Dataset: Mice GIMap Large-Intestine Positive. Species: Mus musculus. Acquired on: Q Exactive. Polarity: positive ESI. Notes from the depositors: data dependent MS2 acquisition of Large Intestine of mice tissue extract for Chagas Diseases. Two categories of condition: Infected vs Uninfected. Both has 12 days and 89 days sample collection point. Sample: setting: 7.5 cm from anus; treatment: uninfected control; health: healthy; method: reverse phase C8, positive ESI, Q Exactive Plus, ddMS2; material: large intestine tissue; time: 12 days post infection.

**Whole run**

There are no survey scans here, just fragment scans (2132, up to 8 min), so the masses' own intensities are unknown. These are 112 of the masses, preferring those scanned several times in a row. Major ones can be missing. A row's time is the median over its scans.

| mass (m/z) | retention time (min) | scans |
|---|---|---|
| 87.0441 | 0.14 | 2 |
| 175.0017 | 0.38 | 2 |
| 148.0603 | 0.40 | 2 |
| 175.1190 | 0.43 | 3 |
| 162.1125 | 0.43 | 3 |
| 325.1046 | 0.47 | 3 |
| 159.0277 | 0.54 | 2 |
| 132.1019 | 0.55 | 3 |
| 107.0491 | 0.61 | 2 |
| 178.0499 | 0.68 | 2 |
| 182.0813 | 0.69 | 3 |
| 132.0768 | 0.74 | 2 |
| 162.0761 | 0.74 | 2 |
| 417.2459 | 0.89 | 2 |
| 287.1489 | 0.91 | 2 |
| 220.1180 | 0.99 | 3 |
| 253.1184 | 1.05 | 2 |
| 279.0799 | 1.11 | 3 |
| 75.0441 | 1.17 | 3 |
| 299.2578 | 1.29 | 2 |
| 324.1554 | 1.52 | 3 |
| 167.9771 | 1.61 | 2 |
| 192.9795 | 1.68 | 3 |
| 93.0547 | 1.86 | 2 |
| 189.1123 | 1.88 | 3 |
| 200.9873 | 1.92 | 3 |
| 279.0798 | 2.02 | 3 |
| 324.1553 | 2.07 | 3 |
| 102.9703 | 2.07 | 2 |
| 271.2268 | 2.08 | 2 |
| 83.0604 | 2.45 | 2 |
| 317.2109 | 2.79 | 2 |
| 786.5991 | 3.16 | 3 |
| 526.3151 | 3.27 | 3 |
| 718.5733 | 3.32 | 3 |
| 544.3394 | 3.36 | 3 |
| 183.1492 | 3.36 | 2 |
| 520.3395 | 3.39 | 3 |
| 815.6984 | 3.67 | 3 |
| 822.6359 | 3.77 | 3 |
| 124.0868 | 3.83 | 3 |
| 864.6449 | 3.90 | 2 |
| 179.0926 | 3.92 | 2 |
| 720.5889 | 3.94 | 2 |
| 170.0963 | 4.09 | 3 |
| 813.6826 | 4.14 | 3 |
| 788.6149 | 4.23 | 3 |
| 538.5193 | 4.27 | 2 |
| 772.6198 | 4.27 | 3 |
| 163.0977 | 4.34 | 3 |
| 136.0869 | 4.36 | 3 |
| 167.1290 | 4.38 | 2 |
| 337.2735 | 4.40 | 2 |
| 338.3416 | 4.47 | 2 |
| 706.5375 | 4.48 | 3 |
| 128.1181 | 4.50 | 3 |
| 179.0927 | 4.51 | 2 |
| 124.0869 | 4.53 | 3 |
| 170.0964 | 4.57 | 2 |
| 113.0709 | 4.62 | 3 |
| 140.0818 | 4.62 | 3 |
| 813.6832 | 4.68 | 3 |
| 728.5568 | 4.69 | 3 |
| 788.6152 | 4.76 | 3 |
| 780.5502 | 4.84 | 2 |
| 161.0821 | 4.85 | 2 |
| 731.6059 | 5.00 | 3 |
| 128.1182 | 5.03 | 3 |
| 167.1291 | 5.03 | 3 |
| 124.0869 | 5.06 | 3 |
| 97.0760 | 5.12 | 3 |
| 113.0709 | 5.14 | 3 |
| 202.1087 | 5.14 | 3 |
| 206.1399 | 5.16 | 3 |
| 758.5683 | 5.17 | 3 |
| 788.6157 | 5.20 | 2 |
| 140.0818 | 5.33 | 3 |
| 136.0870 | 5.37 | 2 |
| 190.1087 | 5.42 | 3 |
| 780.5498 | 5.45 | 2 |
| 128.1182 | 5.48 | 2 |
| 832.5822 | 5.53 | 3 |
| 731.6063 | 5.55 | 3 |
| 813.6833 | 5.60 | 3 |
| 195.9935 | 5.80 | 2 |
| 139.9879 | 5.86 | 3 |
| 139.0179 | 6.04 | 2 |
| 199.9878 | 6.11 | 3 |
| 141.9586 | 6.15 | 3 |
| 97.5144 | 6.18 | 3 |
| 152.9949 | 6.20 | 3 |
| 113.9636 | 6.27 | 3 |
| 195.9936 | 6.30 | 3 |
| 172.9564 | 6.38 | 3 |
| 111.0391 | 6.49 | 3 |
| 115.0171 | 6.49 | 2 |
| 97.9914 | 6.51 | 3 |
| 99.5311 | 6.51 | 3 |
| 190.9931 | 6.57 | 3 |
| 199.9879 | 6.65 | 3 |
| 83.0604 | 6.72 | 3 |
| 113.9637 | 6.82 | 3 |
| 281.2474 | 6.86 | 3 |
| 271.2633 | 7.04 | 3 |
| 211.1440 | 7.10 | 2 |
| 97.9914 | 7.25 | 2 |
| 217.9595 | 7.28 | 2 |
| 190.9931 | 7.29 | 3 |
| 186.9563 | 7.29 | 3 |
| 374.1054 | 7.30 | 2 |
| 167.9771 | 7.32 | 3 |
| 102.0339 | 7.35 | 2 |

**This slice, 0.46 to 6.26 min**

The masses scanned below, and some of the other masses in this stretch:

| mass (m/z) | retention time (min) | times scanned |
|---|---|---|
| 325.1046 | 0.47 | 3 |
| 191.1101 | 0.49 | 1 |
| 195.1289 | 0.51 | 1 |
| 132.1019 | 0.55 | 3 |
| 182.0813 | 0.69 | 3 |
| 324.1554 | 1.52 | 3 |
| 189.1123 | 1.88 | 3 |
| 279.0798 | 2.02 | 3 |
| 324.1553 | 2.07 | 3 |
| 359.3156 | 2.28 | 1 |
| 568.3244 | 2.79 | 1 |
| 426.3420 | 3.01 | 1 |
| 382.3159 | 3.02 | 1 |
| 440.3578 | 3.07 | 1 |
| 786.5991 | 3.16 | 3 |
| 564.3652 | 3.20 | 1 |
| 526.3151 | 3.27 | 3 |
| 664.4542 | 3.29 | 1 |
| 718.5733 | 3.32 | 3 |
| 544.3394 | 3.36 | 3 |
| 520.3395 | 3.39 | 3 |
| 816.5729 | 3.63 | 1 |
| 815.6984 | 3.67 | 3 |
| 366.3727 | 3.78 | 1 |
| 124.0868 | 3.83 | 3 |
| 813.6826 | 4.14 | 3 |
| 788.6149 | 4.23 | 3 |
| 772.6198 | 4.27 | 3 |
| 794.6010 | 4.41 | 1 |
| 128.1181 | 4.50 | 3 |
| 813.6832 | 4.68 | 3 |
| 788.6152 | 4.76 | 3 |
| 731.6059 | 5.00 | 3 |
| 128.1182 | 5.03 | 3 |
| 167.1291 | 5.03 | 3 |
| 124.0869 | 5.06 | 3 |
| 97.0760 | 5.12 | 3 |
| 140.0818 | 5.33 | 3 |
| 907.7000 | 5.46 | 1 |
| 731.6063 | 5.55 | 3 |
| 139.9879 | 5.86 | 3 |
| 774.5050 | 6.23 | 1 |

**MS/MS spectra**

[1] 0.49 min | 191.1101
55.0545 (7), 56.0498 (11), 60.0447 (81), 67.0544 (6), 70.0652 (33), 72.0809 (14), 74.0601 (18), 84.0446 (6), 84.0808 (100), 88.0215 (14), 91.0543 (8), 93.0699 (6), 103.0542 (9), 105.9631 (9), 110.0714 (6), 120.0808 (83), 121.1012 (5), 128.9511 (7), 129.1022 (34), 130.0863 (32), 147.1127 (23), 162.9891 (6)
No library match. Formula: undetermined. Fragments with one fitting formula: 129.1022 C6H13N2O+, 55.0545 C4H7+.

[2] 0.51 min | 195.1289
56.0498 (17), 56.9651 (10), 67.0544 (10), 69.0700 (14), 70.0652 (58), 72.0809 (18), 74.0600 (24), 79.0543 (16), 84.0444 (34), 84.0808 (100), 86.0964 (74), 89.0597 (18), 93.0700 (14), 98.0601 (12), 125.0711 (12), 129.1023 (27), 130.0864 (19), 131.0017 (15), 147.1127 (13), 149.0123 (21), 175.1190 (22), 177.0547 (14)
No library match. Formula: undetermined. Fragments with one fitting formula: 86.0964 C5H12N+, 74.0600 C3H8NO+, 72.0809 C4H10N+.

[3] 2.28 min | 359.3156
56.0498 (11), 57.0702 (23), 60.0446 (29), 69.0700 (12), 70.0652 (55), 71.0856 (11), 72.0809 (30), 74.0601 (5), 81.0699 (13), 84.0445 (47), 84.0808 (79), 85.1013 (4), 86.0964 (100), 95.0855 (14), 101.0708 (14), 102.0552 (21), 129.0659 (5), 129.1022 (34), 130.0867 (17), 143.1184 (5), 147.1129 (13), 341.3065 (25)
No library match. Formula: undetermined. Losses from the precursor: H2O to 341.3065. Fragments with one fitting formula: 147.1129 C6H15N2O2+, 130.0867 C6H12NO2+, 129.1022 C6H13N2O+, 129.0659 C5H9N2O2+, 102.0552 C4H8NO2+, 101.0708 C4H9N2O+, 95.0855 C7H11+, 86.0964 C5H12N+, 84.0808 C5H10N+, 84.0445 C4H6NO+, 81.0699 C6H9+, 72.0809 C4H10N+, 71.0856 C5H11+, 70.0652 C4H8N+, 69.0700 C5H9+, 60.0446 C2H6NO+, 57.0702 C4H9+, 56.0498 C3H6N+.

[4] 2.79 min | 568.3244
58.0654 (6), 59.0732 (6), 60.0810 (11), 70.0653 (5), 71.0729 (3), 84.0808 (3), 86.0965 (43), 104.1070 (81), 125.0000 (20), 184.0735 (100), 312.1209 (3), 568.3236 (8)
A weak lead: PC 18:1;O2, C26H50NO10P, [M+H]+. Estimated probability 0.66.
Annotated peaks: 568.3236 precursor; 184.0735 C5H15NO4P+; 125.0000 C2H6O4P+; 104.1070 C5H14NO+; 86.0965 C5H12N+; 70.0653 C4H8N+; 60.0810 C3H10N+; 58.0654 C3H8N+

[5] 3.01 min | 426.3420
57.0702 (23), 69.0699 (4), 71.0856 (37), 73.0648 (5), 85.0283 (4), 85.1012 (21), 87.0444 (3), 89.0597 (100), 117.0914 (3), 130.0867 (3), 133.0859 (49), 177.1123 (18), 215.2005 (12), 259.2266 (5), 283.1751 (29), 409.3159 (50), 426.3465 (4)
[M+NH4]+ of C21H44O7; best candidate, uncertain: CCCCCCCCCOCCOCCOCCOCCOCCOCCO. Estimated probability 0.63.
Ranked candidates for C21H44O7 [M+NH4]+: CCCCCCCCCOCCOCCOCCOCCOCCOCCO, p=0.63; something else, p=0.37
Annotated peaks: 426.3465 precursor; 409.3159 C21H45O7+ loss of NH3; 283.1751 C12H27O7+; 215.2005 C13H27O2+; 177.1123 C8H17O4+; 133.0859 C6H13O3+; 89.0597 C4H9O2+; 85.1012 C6H13+; 73.0648 C4H9O+; 71.0856 C5H11+; 69.0699 C5H9+; 57.0702 C4H9+

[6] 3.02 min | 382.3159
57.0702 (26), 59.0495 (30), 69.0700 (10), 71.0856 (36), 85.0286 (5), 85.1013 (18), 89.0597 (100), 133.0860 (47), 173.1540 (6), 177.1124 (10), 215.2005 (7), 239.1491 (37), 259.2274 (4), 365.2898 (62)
Tentatively 3,6,9,12,15-Pentaoxatetracosan-1-ol, CCCCCCCCCOCCOCCOCCOCCOCCO or a related isomer (C19H40O6, [M+NH4]+). Estimated probability 0.51.
Ranked candidates for C19H40O6 [M+NH4]+: 3,6,9,12,15-Pentaoxatetracosan-1-ol, CCCCCCCCCOCCOCCOCCOCCOCCO, p=0.31; CC(C)CCCCCCOCCOCCOCCOCCOCCO, p=0.06; CCC(C)CCCCCOCCOCCOCCOCCOCCO, p=0.05; something else, p=0.58
Annotated peaks: 365.2898 C19H41O6+ loss of NH3; 239.1491 C10H23O6+; 177.1124 C8H17O4+; 173.1540 C10H21O2+; 133.0860 C6H13O3+; 89.0597 C4H9O2+; 85.1013 C6H13+; 85.0286 C4H5O2+; 71.0856 C5H11+; 69.0700 C5H9+; 59.0495 C3H7O+; 57.0702 C4H9+

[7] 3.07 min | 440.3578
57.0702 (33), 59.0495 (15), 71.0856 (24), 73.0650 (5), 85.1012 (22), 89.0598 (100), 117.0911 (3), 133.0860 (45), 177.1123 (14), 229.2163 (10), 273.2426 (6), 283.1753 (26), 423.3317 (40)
Tentatively CCCCCCCCCCOCCOCCOCCOCCOCCOCCO or a related isomer (C22H46O7, [M+NH4]+). Estimated probability 0.63. Likely class: Organooxygen compounds.
Annotated peaks: 423.3317 C22H47O7+ loss of NH3; 283.1753 C12H27O7+; 229.2163 C14H29O2+; 177.1123 C8H17O4+; 133.0860 C6H13O3+; 89.0598 C4H9O2+; 85.1012 C6H13+; 73.0650 C4H9O+; 71.0856 C5H11+; 59.0495 C3H7O+; 57.0702 C4H9+

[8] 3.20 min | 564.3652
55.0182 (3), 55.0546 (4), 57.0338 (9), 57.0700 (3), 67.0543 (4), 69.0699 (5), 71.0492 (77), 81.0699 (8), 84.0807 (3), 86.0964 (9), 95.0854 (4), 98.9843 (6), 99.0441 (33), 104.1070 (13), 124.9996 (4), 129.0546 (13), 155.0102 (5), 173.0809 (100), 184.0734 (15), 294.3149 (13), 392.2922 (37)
Ion formula probably C28H55NO8P+.
Annotated peaks: 392.2922 C20H43NO4P+; 294.3149 C20H40N+; 184.0734 C5H15NO4P+; 173.0809 C8H13O4+; 155.0102 C3H8O5P+; 129.0546 C6H9O3+; 124.9996 C2H6O4P+; 104.1070 C5H14NO+; 99.0441 C5H7O2+; 98.9843 H4O4P+; 86.0964 C5H12N+; 81.0699 C6H9+; 71.0492 C4H7O+; 69.0699 C5H9+; 67.0543 C5H7+; 57.0338 C3H5O+; 55.0546 C4H7+

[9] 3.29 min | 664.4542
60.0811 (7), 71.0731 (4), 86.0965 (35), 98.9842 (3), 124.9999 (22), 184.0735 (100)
Probably PC 26:1;O, C34H66NO9P, as [M+H]+. Estimated probability 0.78.
Annotated peaks: 184.0735 C5H15NO4P+; 124.9999 C2H6O4P+; 86.0965 C5H12N+; 60.0811 C3H10N+

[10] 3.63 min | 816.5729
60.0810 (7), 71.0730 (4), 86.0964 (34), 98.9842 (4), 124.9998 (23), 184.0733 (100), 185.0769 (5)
Ion formula probably C44H83NO10P+. Estimated probability 0.81.
Annotated peaks: 184.0733 C5H15NO4P+; 124.9998 C2H6O4P+; 98.9842 H4O4P+; 86.0964 C5H12N+; 60.0810 C3H10N+

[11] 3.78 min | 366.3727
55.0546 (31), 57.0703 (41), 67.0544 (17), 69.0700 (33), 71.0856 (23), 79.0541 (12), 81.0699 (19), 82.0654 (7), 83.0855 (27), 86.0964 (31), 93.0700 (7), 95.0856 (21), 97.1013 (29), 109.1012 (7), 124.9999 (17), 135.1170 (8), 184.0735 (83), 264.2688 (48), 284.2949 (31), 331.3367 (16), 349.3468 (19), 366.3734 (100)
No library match. Formula: undetermined. Losses from the precursor: NH3 to 349.3468, H2O + NH3 to 331.3367. Fragments with one fitting formula: 135.1170 C10H15+, 109.1012 C8H13+, 97.1013 C7H13+, 95.0856 C7H11+, 93.0700 C7H9+, 86.0964 C5H12N+, 83.0855 C6H11+, 82.0654 C5H8N+, 81.0699 C6H9+, 79.0541 C6H7+, 71.0856 C5H11+, 69.0700 C5H9+, 67.0544 C5H7+, 57.0703 C4H9+, 55.0546 C4H7+.

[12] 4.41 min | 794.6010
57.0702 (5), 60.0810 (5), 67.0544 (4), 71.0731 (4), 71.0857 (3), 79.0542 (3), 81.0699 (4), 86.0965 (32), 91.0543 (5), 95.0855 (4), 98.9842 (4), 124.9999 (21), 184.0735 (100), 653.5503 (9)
Ion formula probably C44H86NNaO7P+. This ion alone may not settle the call. Estimated probability 0.87.
Annotated peaks: 95.0855 C7H11+; 91.0543 C7H7+; 86.0965 C5H12N+; 67.0544 C5H7+; 60.0810 C3H10N+; 57.0702 C4H9+

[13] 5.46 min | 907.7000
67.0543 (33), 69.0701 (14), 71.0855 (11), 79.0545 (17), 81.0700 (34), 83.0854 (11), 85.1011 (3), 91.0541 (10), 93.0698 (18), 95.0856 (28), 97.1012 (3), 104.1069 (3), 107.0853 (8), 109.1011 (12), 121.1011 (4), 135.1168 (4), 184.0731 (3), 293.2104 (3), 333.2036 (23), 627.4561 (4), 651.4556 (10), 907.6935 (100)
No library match. Formula: undetermined. Fragments with one fitting formula: 135.1168 C10H15+, 121.1011 C9H13+, 109.1011 C8H13+, 107.0853 C8H11+, 104.1069 C5H14NO+, 97.1012 C7H13+, 95.0856 C7H11+, 93.0698 C7H9+, 91.0541 C7H7+, 85.1011 C6H13+, 83.0854 C6H11+, 81.0700 C6H9+, 79.0545 C6H7+, 71.0855 C5H11+, 69.0701 C5H9+, 67.0543 C5H7+.

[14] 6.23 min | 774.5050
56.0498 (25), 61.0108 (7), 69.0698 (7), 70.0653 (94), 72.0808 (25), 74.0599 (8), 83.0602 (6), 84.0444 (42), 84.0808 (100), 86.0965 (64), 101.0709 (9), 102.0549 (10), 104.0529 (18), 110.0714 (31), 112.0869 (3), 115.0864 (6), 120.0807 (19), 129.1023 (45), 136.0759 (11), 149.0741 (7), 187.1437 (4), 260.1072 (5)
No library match. Formula: undetermined. Fragments with one fitting formula: 136.0759 C8H10NO+, 129.1023 C6H13N2O+, 120.0807 C8H10N+, 115.0864 C5H11N2O+, 110.0714 C5H8N3+, 102.0549 C4H8NO2+, 101.0709 C4H9N2O+, 86.0965 C5H12N+, 84.0808 C5H10N+, 84.0444 C4H6NO+, 83.0602 C4H7N2+, 74.0599 C3H8NO+, 72.0808 C4H10N+, 70.0653 C4H8N+, 69.0698 C5H9+, 56.0498 C3H6N+.

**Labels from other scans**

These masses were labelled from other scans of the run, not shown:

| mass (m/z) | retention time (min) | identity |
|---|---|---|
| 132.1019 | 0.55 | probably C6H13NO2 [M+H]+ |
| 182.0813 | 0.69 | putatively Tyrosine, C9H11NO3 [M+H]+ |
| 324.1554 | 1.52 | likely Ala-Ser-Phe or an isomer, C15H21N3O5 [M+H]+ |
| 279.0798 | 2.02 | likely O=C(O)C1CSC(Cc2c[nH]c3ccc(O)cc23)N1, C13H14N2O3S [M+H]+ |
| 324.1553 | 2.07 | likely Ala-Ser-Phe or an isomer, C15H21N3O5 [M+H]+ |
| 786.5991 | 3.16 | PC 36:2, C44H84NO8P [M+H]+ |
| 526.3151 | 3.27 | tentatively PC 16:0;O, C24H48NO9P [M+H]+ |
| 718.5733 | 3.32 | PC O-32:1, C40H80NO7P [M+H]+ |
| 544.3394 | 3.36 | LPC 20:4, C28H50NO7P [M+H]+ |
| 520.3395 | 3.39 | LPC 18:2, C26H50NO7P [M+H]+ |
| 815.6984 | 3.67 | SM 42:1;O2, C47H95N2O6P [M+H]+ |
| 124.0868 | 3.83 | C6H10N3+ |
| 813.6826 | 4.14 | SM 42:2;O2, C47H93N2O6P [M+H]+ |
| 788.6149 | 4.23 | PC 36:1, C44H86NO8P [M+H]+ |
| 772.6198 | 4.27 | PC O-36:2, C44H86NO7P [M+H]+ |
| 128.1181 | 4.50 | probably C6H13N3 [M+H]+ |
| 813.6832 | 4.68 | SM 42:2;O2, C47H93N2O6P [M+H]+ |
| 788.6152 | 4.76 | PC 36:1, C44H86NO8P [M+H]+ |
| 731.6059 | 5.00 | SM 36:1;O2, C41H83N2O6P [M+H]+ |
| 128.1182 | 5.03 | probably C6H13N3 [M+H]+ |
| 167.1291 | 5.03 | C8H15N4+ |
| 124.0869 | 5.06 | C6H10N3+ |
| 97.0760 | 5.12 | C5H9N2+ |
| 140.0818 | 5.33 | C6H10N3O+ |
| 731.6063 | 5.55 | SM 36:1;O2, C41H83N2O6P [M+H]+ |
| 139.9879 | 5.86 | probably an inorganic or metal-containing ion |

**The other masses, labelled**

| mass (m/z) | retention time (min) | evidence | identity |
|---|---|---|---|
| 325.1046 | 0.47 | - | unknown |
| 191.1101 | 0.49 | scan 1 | unknown |
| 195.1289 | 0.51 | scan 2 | unknown |
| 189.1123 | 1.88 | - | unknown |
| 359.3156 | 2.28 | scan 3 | unknown |
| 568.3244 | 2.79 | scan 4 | tentatively PC 18:1;O2, C26H50NO10P [M+H]+ |
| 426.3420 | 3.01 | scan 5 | tentatively CCCCCCCCCOCCOCCOCCOCCOCCOCCO, C21H44O7 [M+NH4]+, usually a lab contaminant |
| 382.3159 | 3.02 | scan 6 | tentatively 3,6,9,12,15-Pentaoxatetracosan-1-ol or an isomer, C19H40O6 [M+NH4]+, usually a lab contaminant |
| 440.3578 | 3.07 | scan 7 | tentatively CCCCCCCCCCOCCOCCOCCOCCOCCOCCO or an isomer, C22H46O7 [M+NH4]+, usually a lab contaminant |
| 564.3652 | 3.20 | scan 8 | tentatively C28H55NO8P+ |
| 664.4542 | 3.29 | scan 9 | likely PC 26:1;O, C34H66NO9P [M+H]+ |
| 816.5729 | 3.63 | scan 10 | tentatively C44H83NO10P+ |
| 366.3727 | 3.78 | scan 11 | unknown |
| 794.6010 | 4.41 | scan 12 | tentatively C44H86NNaO7P+ |
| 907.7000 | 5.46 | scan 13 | unknown |
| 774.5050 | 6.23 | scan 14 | unknown |